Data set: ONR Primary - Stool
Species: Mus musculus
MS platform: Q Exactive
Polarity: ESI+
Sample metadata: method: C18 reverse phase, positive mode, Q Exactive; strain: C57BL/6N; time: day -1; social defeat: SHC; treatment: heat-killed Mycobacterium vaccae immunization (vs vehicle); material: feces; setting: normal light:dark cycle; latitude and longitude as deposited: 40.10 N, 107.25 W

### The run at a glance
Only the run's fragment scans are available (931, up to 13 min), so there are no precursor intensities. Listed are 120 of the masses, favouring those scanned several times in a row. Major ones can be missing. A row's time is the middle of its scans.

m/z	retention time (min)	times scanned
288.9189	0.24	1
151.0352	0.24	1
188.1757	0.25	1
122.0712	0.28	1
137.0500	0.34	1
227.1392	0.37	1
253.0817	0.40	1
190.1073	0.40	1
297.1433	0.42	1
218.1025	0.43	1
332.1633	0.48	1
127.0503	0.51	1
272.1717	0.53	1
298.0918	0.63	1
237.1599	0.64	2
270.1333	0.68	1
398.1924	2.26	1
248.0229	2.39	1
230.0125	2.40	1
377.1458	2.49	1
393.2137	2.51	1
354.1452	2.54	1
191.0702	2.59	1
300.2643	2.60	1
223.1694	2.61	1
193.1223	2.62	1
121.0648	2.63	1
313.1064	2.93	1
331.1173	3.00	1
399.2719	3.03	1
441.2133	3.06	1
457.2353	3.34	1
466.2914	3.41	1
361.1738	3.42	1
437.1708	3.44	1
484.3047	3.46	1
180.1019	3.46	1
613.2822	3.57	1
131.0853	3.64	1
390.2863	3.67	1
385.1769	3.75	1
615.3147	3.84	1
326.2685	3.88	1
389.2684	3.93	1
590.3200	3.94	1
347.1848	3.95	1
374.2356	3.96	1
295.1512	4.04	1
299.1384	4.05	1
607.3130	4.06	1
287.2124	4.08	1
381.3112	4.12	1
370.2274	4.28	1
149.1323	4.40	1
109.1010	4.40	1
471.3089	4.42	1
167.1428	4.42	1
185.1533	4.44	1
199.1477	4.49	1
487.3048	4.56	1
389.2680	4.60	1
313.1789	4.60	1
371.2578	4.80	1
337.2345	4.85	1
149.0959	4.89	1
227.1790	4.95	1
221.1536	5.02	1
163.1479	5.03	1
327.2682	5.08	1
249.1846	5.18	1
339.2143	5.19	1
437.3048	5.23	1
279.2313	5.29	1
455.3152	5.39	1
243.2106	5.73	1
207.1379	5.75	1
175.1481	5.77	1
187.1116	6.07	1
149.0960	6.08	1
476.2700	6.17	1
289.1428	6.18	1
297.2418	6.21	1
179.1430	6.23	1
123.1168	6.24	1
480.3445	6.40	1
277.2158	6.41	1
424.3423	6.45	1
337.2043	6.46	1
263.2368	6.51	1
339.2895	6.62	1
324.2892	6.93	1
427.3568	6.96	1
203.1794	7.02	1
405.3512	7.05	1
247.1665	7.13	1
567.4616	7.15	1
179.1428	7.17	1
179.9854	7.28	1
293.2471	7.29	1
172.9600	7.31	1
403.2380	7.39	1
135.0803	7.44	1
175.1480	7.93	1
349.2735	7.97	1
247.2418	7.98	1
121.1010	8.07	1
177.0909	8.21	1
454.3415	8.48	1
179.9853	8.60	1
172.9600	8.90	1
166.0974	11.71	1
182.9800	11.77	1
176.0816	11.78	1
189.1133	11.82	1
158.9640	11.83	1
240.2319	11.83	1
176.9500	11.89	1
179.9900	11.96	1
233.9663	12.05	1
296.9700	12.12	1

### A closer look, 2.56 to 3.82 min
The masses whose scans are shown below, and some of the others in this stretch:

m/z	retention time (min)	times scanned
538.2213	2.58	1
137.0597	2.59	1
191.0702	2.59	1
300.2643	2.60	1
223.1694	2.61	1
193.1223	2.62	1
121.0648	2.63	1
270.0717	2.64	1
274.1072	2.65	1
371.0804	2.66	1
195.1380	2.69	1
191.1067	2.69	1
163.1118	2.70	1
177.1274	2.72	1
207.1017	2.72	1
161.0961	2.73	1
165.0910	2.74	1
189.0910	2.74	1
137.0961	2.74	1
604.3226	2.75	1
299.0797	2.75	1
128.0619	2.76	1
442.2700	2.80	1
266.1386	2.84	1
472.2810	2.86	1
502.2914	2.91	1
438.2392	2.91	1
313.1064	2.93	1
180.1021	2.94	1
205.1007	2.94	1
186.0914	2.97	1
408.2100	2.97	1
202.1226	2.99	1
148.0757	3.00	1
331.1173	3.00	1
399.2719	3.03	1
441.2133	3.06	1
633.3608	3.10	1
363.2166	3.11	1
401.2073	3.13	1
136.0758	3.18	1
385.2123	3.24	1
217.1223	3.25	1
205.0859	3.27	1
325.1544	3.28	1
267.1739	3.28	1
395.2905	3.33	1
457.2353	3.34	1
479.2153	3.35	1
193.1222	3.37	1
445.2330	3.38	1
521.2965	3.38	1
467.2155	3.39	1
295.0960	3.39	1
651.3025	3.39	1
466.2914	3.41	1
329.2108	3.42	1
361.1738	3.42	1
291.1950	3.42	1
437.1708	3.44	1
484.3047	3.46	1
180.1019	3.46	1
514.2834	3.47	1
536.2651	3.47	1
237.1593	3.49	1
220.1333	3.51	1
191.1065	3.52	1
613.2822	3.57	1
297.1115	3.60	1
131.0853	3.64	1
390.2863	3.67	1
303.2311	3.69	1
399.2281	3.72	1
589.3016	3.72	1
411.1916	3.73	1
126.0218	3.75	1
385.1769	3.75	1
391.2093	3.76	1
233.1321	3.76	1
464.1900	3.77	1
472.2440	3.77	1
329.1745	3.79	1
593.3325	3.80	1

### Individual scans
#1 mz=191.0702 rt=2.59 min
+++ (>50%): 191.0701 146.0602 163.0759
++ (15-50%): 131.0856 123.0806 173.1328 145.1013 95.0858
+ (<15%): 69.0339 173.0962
The ion is C11H11O3+. Confidence 0.93.
Peaks:
69.0339 = C4H5O+ loss of C7H6O2
163.0759 = C10H11O2+ loss of CO
191.0701 = precursor

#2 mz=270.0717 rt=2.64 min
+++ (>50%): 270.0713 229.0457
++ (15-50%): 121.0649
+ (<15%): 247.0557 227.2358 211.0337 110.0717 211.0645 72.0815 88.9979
Formula candidates: C10H12N3O6+ 0.82. The first would be C10H11N3O6 as [M+H]+. If C10H12N3O6+: fragments: 229.0457 C8H9N2O6+, 121.0649 C8H9O+, 110.0717 C5H8N3+. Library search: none.

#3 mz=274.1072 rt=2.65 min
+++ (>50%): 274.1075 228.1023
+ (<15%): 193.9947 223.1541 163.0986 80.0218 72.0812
Best ion formula, uncertain: C15H16NO4+. Confidence 0.72.
Peaks:
72.0812 = C4H10N+
228.1023 = C14H14NO2+ loss of CH2O2
274.1075 = precursor

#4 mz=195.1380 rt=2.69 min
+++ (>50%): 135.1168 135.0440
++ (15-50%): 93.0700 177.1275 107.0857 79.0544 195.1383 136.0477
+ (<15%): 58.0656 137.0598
The ion is C12H19O2+. Confidence 1.00.
Peaks:
79.0544 = C6H7+ loss of C6H12O2
93.0700 = C7H9+ loss of C5H10O2
107.0857 = C8H11+ loss of C4H8O2
135.1168 = C10H15+ loss of C2H4O2
137.0598 = C8H9O2+ loss of C4H10
177.1275 = C12H17O+ loss of H2O
195.1383 = precursor

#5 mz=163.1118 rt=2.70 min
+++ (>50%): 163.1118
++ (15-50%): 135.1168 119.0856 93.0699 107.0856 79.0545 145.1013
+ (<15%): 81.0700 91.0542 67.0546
Level 3: related to the [M+H-H2O]+ ion of 3-(2-methylpropyl)-3a,4,5,6-tetrahydro-2-benzofuran-1(3h)-one, CC(C)CC1OC(=O)C2=CCCCC21, with -CH2 (-14.0157 Da). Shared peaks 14, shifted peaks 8. Ion formula C11H15O+. The link is tentative.
Peaks:
67.0546 = C5H7+ loss of C6H8O
79.0545 = C6H7+ loss of C5H8O
81.0700 = C6H9+ loss of C5H6O
91.0542 = C7H7+ loss of C4H8O
93.0699 = C7H9+ loss of C4H6O
107.0856 = C8H11+ loss of C3H4O
119.0856 = C9H11+ loss of C2H4O
135.1168 = C10H15+ loss of CO
145.1013 = C11H13+ loss of H2O
163.1118 = precursor

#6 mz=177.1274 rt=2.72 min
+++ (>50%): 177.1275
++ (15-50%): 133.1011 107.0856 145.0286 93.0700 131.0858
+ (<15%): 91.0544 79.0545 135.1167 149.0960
The ion is C12H17O+. Confidence 1.00.
Peaks:
79.0545 = C6H7+ loss of C6H10O
91.0544 = C7H7+ loss of C5H10O
93.0700 = C7H9+ loss of C5H8O
107.0856 = C8H11+ loss of C4H6O
131.0858 = C10H11+ loss of C2H6O
133.1011 = C10H13+ loss of C2H4O
135.1167 = C10H15+ loss of C2H2O
149.0960 = C10H13O+ loss of C2H4
177.1275 = precursor

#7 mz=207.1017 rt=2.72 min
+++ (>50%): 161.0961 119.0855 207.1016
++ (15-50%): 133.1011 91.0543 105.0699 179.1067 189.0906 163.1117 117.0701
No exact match. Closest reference: 2-Methyl-3-methoxy-4-phenylbutyric acid, COC(Cc1ccccc1)C(C)C(=O)O ([M+H]+ 209.1172), shifted by -2.0157 (-H2). 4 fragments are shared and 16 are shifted. Formula C12H14O3, [M+H]+. The scaffold is a hypothesis.
Peaks:
91.0543 = C7H7+ loss of C5H8O3
105.0699 = C8H9+ loss of C4H6O3
117.0701 = C9H9+ loss of C3H6O3
119.0855 = C9H11+ loss of C3H4O3
133.1011 = C10H13+ loss of C2H2O3
161.0961 = C11H13O+ loss of CH2O2
163.1117 = C11H15O+ loss of CO2
179.1067 = C11H15O2+ loss of CO
189.0906 = C12H13O2+ loss of H2O
207.1016 = precursor

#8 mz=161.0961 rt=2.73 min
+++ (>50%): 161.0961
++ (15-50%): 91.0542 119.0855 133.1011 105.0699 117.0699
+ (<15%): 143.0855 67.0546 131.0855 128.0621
The ion is C11H13O+. Confidence 1.00.
Peaks:
67.0546 = C5H7+ loss of C6H6O
91.0542 = C7H7+ loss of C4H6O
105.0699 = C8H9+ loss of C3H4O
117.0699 = C9H9+ loss of C2H4O
119.0855 = C9H11+ loss of C2H2O
128.0621 = C10H8+•
131.0855 = C10H11+ loss of CH2O
133.1011 = C10H13+ loss of CO
143.0855 = C11H11+ loss of H2O
161.0961 = precursor

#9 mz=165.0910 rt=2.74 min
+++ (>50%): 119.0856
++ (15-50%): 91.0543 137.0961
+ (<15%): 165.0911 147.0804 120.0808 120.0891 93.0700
The ion is C10H13O2+. Confidence 1.00.
Peaks:
91.0543 = C7H7+ loss of C3H6O2
93.0700 = C7H9+ loss of C3H4O2
119.0856 = C9H11+ loss of CH2O2
137.0961 = C9H13O+ loss of CO
147.0804 = C10H11O+ loss of H2O
165.0911 = precursor

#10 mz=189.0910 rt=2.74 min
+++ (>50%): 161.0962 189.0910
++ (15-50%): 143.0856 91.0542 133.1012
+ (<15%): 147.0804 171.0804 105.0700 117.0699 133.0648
Appears at about the same time as scan 7, and together they fit one molecule, C12H14O3, as [M+H]+ there and [M+H-H2O]+ here. The ion is then C12H13O2+.
Peaks:
91.0542 = C7H7+ loss of C5H6O2
105.0700 = C8H9+ loss of C4H4O2
117.0699 = C9H9+ loss of C3H4O2
133.0648 = C9H9O+ loss of C3H4O
133.1012 = C10H13+ loss of C2O2
143.0856 = C11H11+ loss of CH2O2
147.0804 = C10H11O+ loss of C2H2O
161.0962 = C11H13O+ loss of CO
171.0804 = C12H11O+ loss of H2O
189.0910 = precursor

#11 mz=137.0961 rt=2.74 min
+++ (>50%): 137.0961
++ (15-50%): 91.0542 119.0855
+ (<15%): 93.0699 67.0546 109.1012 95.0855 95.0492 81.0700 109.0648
The ion is C9H13O+. Confidence 1.00.
Peaks:
67.0546 = C5H7+ loss of C4H6O
81.0700 = C6H9+ loss of C3H4O
91.0542 = C7H7+ loss of C2H6O
93.0699 = C7H9+ loss of C2H4O
95.0492 = C6H7O+ loss of C3H6
95.0855 = C7H11+ loss of C2H2O
109.0648 = C7H9O+ loss of C2H4
109.1012 = C8H13+ loss of CO
119.0855 = C9H11+ loss of H2O
137.0961 = precursor

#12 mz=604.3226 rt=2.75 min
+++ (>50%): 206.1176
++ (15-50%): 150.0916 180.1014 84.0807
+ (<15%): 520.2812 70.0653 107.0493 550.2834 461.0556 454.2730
Fragments with one fitting formula: 150.0916 C9H12NO+, 107.0493 C7H7O+, 84.0807 C5H10N+, 70.0653 C4H8N+. Formula candidates: C29H51NO10P+ 0.23. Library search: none.

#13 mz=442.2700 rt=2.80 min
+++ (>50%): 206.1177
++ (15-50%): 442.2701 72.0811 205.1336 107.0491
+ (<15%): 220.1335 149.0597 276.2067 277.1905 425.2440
C25H36N3O4+; most likely C25H35N3O4 as [M+H]+. No structure assigned. Confidence 0.97. Class: Phenols.
Peaks:
72.0811 = C4H10N+
107.0491 = C7H7O+
149.0597 = C9H9O2+
205.1336 = C12H17N2O+
206.1177 = C12H16NO2+
220.1335 = C13H18NO2+
276.2067 = C16H26N3O+ loss of C9H10O3
277.1905 = C16H25N2O2+ loss of C9H11NO2
425.2440 = C25H33N2O4+ loss of NH3
442.2701 = precursor
Possible structures for C25H35N3O4 [M+H]+ (probability):
NCCCCN(CCCNC(=O)CCc1ccc(O)cc1)C(=O)CCc1ccc(O)cc1 (in silico) (0.17)
O=C(CCc1ccc(O)cc1)NCCCCNCCCNC(=O)CCc1ccc(O)cc1 (in silico) (0.03)
not listed (0.80)

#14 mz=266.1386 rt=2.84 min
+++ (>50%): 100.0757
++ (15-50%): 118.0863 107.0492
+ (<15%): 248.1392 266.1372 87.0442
The ion is C14H20NO4+. Confidence 1.00.
Peaks:
87.0442 = C4H7O2+ loss of C10H13NO2
100.0757 = C5H10NO+ loss of C9H10O3
107.0492 = C7H7O+ loss of C7H13NO3
118.0863 = C5H12NO2+ loss of C9H8O2
266.1372 = precursor

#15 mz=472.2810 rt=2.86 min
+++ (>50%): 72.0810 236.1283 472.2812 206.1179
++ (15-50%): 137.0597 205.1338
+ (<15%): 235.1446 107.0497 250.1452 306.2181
C26H38N3O5+; most likely C26H37N3O5 as [M+H]+. No structure assigned. Confidence 0.93. Class: Phenols.
Peaks:
72.0810 = C4H10N+
107.0497 = C7H7O+
137.0597 = C8H9O2+
205.1338 = C12H17N2O+
206.1179 = C12H16NO2+
235.1446 = C13H19N2O2+
236.1283 = C13H18NO3+
306.2181 = C17H28N3O2+ loss of C9H10O3
472.2812 = precursor
Possible structures for C26H37N3O5 [M+H]+ (probability):
COc1cc(CCC(=O)NCCCN(CCCCN)C(=O)CCc2ccc(O)cc2)ccc1O (in silico) (0.12)
COc1cc(CCC(=O)N(CCCCN)CCCNC(=O)CCc2ccc(O)cc2)ccc1O (in silico) (0.05)
not listed (0.83)

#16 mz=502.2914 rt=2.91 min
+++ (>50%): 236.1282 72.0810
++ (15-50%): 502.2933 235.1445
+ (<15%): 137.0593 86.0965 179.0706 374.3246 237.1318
C27H40N3O6+; most likely C27H39N3O6 as [M+H]+. No structure assigned. Confidence 0.95. Class: Phenols.
Peaks:
72.0810 = C4H10N+
86.0965 = C5H12N+
137.0593 = C8H9O2+
179.0706 = C10H11O3+
235.1445 = C13H19N2O2+
236.1282 = C13H18NO3+
502.2933 = precursor
Possible structures for C27H39N3O6 [M+H]+ (probability):
COc1cc(CCC(=O)NCCCCNCCCNC(=O)CCc2ccc(O)c(OC)c2)ccc1O (in silico) (0.16)
COc1ccc(CCC(=O)NCCCCNCCCNC(=O)CCc2ccc(OC)c(O)c2)cc1O (in silico) (0.03)
not listed (0.81)

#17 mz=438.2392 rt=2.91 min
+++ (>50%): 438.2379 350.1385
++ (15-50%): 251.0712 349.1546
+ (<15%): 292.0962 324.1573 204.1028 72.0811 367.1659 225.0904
C25H32N3O4+; most likely C25H31N3O4 as [M+H]+. No structure assigned. Confidence 0.91.
Peaks:
72.0811 = C4H10N+
204.1028 = C12H14NO2+
225.0904 = C15H13O2+
251.0712 = C16H11O3+ loss of C9H21N3O
292.0962 = C18H14NO3+ loss of C7H18N2O
349.1546 = C21H21N2O3+ loss of C4H11NO
350.1385 = C21H20NO4+ loss of C4H12N2
367.1659 = C21H23N2O4+ loss of C4H9N
438.2379 = precursor

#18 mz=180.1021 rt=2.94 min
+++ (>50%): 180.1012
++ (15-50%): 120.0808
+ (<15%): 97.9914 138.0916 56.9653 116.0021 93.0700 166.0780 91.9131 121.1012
C10H14NO2+; most likely C10H13NO2 as [M+H]+. No structure assigned.

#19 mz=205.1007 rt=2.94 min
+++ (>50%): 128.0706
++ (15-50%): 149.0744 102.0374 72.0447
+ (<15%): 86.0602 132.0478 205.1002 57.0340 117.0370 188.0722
C8H17N2O2S+; most likely C8H16N2O2S as [M+H]+. No structure assigned. Confidence 0.94. Class: Carboxylic acids and derivatives.
Peaks:
57.0340 = C3H5O+ loss of C5H12N2OS
72.0447 = C3H6NO+ loss of C5H11NOS
86.0602 = C4H8NO+ loss of C4H9NOS
102.0374 = C4H8NS+ loss of C4H9NO2
117.0370 = C5H9OS+ loss of C3H8N2O
128.0706 = C6H10NO2+ loss of C2H7NS
132.0478 = C5H10NOS+ loss of C3H7NO
149.0744 = C5H13N2OS+ loss of C3H4O
205.1002 = precursor
Possible structures for C8H16N2O2S [M+H]+ (probability):
CCC(=O)NCCC(=O)NCCS (in silico) (0.10)
not listed (0.90)

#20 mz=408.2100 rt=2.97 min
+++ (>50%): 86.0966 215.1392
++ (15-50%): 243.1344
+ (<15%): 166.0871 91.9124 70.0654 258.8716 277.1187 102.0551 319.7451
Tentatively Ile-Glu-Phe, CCC(C)C(N)C(=O)NC(CCC(=O)O)C(=O)NC(Cc1ccccc1)C(=O)O or a related isomer (C20H29N3O6, [M+H]+). Confidence 0.52.
Peaks:
70.0654 = C4H8N+
86.0966 = C5H12N+
102.0551 = C4H8NO2+
166.0871 = C9H12NO2+
215.1392 = C10H19N2O3+ loss of C10H11NO3
243.1344 = C11H19N2O4+ loss of C9H11NO2
277.1187 = C14H17N2O4+ loss of C6H13NO2
Possible structures for C20H29N3O6 [M+H]+ (probability):
Ile-Glu-Phe, CCC(C)C(N)C(=O)NC(CCC(=O)O)C(=O)NC(Cc1ccccc1)C(=O)O (0.34)
Leu-Glu-Phe, CC(C)CC(N)C(=O)NC(CCC(=O)O)C(=O)NC(Cc1ccccc1)C(=O)O (0.09)
Glu-Ile-Phe, CCC(C)C(NC(=O)C(N)CCC(=O)O)C(=O)NC(Cc1ccccc1)C(=O)O (0.04)
not listed (0.53)

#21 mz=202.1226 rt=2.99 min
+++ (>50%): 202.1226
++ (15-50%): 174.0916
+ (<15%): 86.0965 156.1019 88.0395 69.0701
The ion is C13H16NO+. Confidence 0.98.
Peaks:
69.0701 = C5H9+ loss of C8H7NO
86.0965 = C5H12N+ loss of C8H4O
174.0916 = C11H12NO+ loss of C2H4
202.1226 = precursor
Possible structures for C13H15NO [M+H]+ (probability):
6-ethoxy-2,4-dimethylquinoline, CCOc1ccc2nc(C)cc(C)c2c1 (0.11)
not listed (0.89)

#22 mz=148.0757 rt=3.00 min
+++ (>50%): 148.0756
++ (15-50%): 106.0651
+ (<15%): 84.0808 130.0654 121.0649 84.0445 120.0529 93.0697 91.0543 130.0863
The ion is C9H10NO+. Confidence 1.00.
Peaks:
84.0445 = C4H6NO+ loss of C5H4
91.0543 = C7H7+ loss of C2H3NO
93.0697 = C7H9+ loss of C2HNO
106.0651 = C7H8N+ loss of C2H2O
121.0649 = C8H9O+ loss of HCN
130.0654 = C9H8N+ loss of H2O
148.0756 = precursor

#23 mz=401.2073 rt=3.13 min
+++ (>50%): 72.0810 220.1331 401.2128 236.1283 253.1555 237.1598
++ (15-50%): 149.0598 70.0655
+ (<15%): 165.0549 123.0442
Formula candidates: C22H29N2O5+ 0.84; C14H35N4O5P2+ 0.16. The first would be C22H28N2O5 as [M+H]+. If C22H29N2O5+: assigned product ions: 253.1555 C13H21N2O3+, 237.1598 C13H21N2O2+, 236.1283 C13H18NO3+, 220.1331 C13H18NO2+, 165.0549 C9H9O3+, 149.0598 C9H9O2+, 123.0442 C7H7O2+, 72.0810 C4H10N+, 70.0655 C4H8N+. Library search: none.

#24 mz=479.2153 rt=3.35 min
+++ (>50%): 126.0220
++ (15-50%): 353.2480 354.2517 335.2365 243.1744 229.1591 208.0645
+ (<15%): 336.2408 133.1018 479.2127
Fragments with one fitting formula: 133.1018 C10H13+. No confident formula. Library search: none.

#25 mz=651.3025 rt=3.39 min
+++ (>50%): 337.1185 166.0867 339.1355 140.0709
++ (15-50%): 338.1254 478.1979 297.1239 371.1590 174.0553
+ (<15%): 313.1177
C34H43N4O9+; most likely C34H42N4O9 as [M+H]+. No structure assigned. Confidence 0.85.
Peaks:
140.0709 = C7H10NO2+
166.0867 = C9H12NO2+
174.0553 = C10H8NO2+
297.1239 = C17H17N2O3+
313.1177 = C17H17N2O4+
337.1185 = C19H17N2O4+
338.1254 = C19H18N2O4+•
339.1355 = C19H19N2O4+
371.1590 = C20H23N2O5+
478.1979 = C26H28N3O6+ loss of C8H15NO3

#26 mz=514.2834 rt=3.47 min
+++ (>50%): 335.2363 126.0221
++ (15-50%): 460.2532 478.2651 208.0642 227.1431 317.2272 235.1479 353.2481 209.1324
Tentatively 7-oxo-taurodeoxycholate, CC(CCC(=O)NCCS(=O)(=O)O)C1CCC2C3C(=O)CC4CC(O)CCC4(C)C3CC(O)C12C (C26H43NO7S, [M+H]+). Confidence 0.53. Class: Steroids and steroid derivatives.
Peaks:
126.0221 = C2H8NO3S+
208.0642 = C7H14NO4S+
209.1324 = C16H17+
227.1431 = C16H19O+
235.1479 = C18H19+
317.2272 = C24H29+
335.2363 = C24H31O+
353.2481 = C24H33O2+
460.2532 = C26H38NO4S+ loss of 3 H2O
Possible structures for C26H43NO7S [M+H]+ (probability):
7-oxo-taurodeoxycholate, CC(CCC(=O)NCCS(=O)(=O)O)C1CCC2C3C(=O)CC4CC(O)CCC4(C)C3CC(O)C12C (0.53)
not listed (0.47)

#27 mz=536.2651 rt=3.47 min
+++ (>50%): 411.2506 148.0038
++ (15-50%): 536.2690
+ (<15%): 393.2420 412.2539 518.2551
Appears at about the same time as scan 26, and the two masses fit one molecule, C26H43NO7S, as [M+H]+ there and [M+Na]+ here. From this scan alone: [M+Na]+ of C26H43NO7S; probably CC(CCC(=O)NCCS(=O)(=O)O)C1CCC2C3C(O)CC4CC(=O)CCC4(C)C3CC(O)C12C or a near isomer. Confidence 0.79. Class: Steroids and steroid derivatives.
Peaks:
393.2420 = C21H38NaO3S+ loss of C5H5NO4
411.2506 = C24H36NaO4+ loss of C2H7NO3S
518.2551 = C26H41NNaO6S+ loss of H2O
536.2690 = precursor
Possible structures for C26H43NO7S [M+Na]+ (probability):
CC(CCC(=O)NCCS(=O)(=O)O)C1CCC2C3C(O)CC4CC(=O)CCC4(C)C3CC(O)C12C (0.29)
not listed (0.71)

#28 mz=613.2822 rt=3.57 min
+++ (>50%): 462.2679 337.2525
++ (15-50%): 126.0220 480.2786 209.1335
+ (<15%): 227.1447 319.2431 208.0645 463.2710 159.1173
Tentatively 3-Sulfocholyltaurine, CC(CCC(=O)NCCS(=O)(=O)O)C1CCC2C3C(O)CC4CC(OS(=O)(=O)O)CCC4(C)C3CC(O)C12C or a related isomer (C26H45NO10S2, [M+NH4]+). Confidence 0.52. Class: Steroids and steroid derivatives.
Peaks:
126.0220 = C2H8NO3S+
159.1173 = C12H15+
208.0645 = C7H14NO4S+
209.1335 = C16H17+
319.2431 = C24H31+
462.2679 = C22H40NO9+ loss of C4H9NOS2
480.2786 = C22H42NO10+ loss of C4H7NS2
Possible structures for C26H45NO10S2 [M+NH4]+ (probability):
3-Sulfocholyltaurine, CC(CCC(=O)NCCS(=O)(=O)O)C1CCC2C3C(O)CC4CC(OS(=O)(=O)O)CCC4(C)C3CC(O)C12C (0.28)
CC(CCC(=O)NCCS(=O)(=O)O)C1CCC2C3C(OS(=O)(=O)O)CC4CC(O)CCC4(C)C3CC(O)C12C (0.14)
CC(CCC(=O)NCCS(=O)(=O)O)C1CCC2C3C(O)CC4CC(O)CCC4(C)C3CC(OS(=O)(=O)O)C12C (in silico) (0.03)
not listed (0.55)

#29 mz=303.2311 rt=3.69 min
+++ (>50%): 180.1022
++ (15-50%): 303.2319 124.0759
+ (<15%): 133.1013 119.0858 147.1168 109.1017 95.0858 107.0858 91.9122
The ion is C20H31O2+. This scan alone may not settle the call. Some main peaks are unassigned, so the spectrum may be mixed.

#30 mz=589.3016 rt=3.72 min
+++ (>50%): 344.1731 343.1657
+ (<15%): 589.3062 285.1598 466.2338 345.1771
Tentatively C=CC1=C(C)C(CC2=NC(=Cc3[nH]c(CC4NC(=O)C(C)=C4CC)c(C)c3CCC(=O)O)C(CCC(=O)O)=C2C)NC1=O (C33H40N4O6, [M+H]+). Confidence 0.53. Class: Tetrapyrroles and derivatives.
Peaks:
285.1598 = C17H21N2O2+
343.1657 = C19H23N2O4+
344.1731 = C19H24N2O4+•
466.2338 = C26H32N3O5+ loss of C7H9NO
589.3062 = precursor
Possible structures for C33H40N4O6 [M+H]+ (probability):
C=CC1=C(C)C(CC2=NC(=Cc3[nH]c(CC4NC(=O)C(C)=C4CC)c(C)c3CCC(=O)O)C(CCC(=O)O)=C2C)NC1=O (0.53)
not listed (0.47)

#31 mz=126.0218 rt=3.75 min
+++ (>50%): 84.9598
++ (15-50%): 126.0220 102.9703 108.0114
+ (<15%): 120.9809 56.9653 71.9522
[M+H]+ of C2H7NO3S, probably Taurine, NCCS(=O)(=O)O. Some main peaks are unassigned, so the spectrum may be mixed.

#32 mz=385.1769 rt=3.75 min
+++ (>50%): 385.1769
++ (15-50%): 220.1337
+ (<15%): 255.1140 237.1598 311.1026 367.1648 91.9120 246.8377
Formula candidates: C21H25N2O5+ 0.26. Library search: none.

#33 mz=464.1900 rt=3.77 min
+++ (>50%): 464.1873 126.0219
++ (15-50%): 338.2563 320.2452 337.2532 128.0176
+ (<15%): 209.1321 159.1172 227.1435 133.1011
Fragments with one fitting formula: 159.1172 C12H15+, 133.1011 C10H13+. No confident formula. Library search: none.

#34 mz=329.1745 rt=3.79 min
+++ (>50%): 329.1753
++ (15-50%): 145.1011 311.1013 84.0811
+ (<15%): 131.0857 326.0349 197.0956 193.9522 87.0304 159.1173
Fragments with one fitting formula: 159.1173 C12H15+, 145.1011 C11H13+, 131.0857 C10H11+, 84.0811 C5H10N+. No confident formula. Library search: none.

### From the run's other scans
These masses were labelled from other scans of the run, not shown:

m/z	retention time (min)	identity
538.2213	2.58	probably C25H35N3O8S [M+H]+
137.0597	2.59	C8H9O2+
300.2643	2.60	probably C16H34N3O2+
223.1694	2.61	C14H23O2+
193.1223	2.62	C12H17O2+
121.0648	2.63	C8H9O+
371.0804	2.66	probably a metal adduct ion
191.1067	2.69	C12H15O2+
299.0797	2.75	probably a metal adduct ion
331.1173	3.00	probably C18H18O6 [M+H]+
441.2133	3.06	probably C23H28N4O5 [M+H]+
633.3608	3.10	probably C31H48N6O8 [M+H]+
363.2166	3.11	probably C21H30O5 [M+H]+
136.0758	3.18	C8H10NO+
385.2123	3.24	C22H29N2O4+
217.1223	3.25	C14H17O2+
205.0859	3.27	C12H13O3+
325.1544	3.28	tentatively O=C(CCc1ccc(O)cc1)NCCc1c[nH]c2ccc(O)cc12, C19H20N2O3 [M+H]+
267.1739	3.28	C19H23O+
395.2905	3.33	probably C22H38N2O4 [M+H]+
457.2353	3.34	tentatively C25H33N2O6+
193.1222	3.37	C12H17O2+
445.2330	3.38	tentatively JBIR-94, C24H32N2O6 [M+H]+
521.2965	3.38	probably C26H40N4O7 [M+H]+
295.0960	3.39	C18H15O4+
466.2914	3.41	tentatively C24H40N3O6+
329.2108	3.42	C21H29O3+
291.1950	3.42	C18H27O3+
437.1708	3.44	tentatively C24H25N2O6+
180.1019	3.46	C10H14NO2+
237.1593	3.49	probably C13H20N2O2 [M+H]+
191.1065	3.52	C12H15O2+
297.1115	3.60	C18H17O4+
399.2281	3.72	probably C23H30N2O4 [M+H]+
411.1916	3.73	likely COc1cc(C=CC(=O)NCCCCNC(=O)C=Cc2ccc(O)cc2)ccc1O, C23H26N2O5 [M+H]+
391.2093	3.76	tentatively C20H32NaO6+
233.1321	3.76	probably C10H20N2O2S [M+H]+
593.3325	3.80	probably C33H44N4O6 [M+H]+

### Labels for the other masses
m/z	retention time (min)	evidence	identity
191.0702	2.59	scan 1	C11H11O3+
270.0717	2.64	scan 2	unknown
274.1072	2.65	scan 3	tentatively C15H16NO4+
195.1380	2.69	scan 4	C12H19O2+
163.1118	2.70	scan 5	C11H15O+
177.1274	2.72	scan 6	C12H17O+
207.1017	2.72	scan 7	probably C12H14O3 [M+H]+
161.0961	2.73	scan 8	C11H13O+
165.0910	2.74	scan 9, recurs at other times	C10H13O2+ (perhaps background, or a peak's tail)
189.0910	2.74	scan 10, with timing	probably [M+H-H2O]+ of the molecule that gives 207.1017 (C12H14O3)
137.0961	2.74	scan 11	C9H13O+
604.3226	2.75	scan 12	unknown
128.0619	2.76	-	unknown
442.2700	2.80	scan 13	probably C25H35N3O4 [M+H]+
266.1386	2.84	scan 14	C14H20NO4+
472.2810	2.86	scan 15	probably C26H37N3O5 [M+H]+
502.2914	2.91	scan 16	probably C27H39N3O6 [M+H]+
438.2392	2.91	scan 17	probably C25H31N3O4 [M+H]+
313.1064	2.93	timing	probably [M+H-H2O]+ of the molecule that gives 331.1173 (C18H18O6)
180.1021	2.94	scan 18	probably C10H13NO2 [M+H]+
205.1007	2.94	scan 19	probably C8H16N2O2S [M+H]+
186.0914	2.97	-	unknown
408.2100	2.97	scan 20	tentatively Ile-Glu-Phe or an isomer, C20H29N3O6 [M+H]+
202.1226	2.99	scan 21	C13H16NO+
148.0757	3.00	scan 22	C9H10NO+
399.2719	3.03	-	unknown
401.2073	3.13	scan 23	unknown
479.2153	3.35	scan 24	unknown
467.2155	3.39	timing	probably [M+Na]+ of the molecule that gives 445.2330 (tentatively JBIR-94)
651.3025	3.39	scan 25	probably C34H42N4O9 [M+H]+
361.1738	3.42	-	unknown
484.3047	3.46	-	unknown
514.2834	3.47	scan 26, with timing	tentatively 7-oxo-taurodeoxycholate, C26H43NO7S [M+H]+, though it may just be [M+H]+ of the molecule that gives 536.2651 (C26H43NO7S)
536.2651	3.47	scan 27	likely CC(CCC(=O)NCCS(=O)(=O)O)C1CCC2C3C(O)CC4CC(=O)CCC4(C)C3CC(O)C12C or an isomer, C26H43NO7S [M+Na]+
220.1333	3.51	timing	probably [M+H-NH3]+ of the molecule that gives 237.1593 (C13H20N2O2)
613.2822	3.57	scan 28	tentatively 3-Sulfocholyltaurine or an isomer, C26H45NO10S2 [M+NH4]+
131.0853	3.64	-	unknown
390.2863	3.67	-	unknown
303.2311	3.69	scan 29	probably C20H31O2+ (the spectrum may be mixed)
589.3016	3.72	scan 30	tentatively C=CC1=C(C)C(CC2=NC(=Cc3[nH]c(CC4NC(=O)C(C)=C4CC)c(C)c3CCC(=O)O)C(CCC(=O)O)=C2C)NC1=O, C33H40N4O6 [M+H]+
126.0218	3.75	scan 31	likely Taurine, C2H7NO3S [M+H]+ (the spectrum may be mixed)
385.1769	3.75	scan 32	unknown
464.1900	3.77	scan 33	unknown
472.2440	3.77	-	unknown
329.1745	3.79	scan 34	unknown

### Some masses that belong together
- At 2.72 min, 2 masses probably come from one molecule, C12H14O3: 207.1017 [M+H]+ and 189.0910 [M+H-H2O]+.
- At 3.00 min, 2 masses probably come from one molecule, C18H18O6: 331.1173 [M+H]+ and 313.1064 [M+H-H2O]+.
- At 3.38 min, 2 masses probably come from one molecule, tentatively JBIR-94 (C24H32N2O6): 445.2330 [M+H]+ and 467.2155 [M+Na]+.
- At 3.49 min, 2 masses probably come from one molecule, C13H20N2O2: 237.1593 [M+H]+ and 220.1333 [M+H-NH3]+.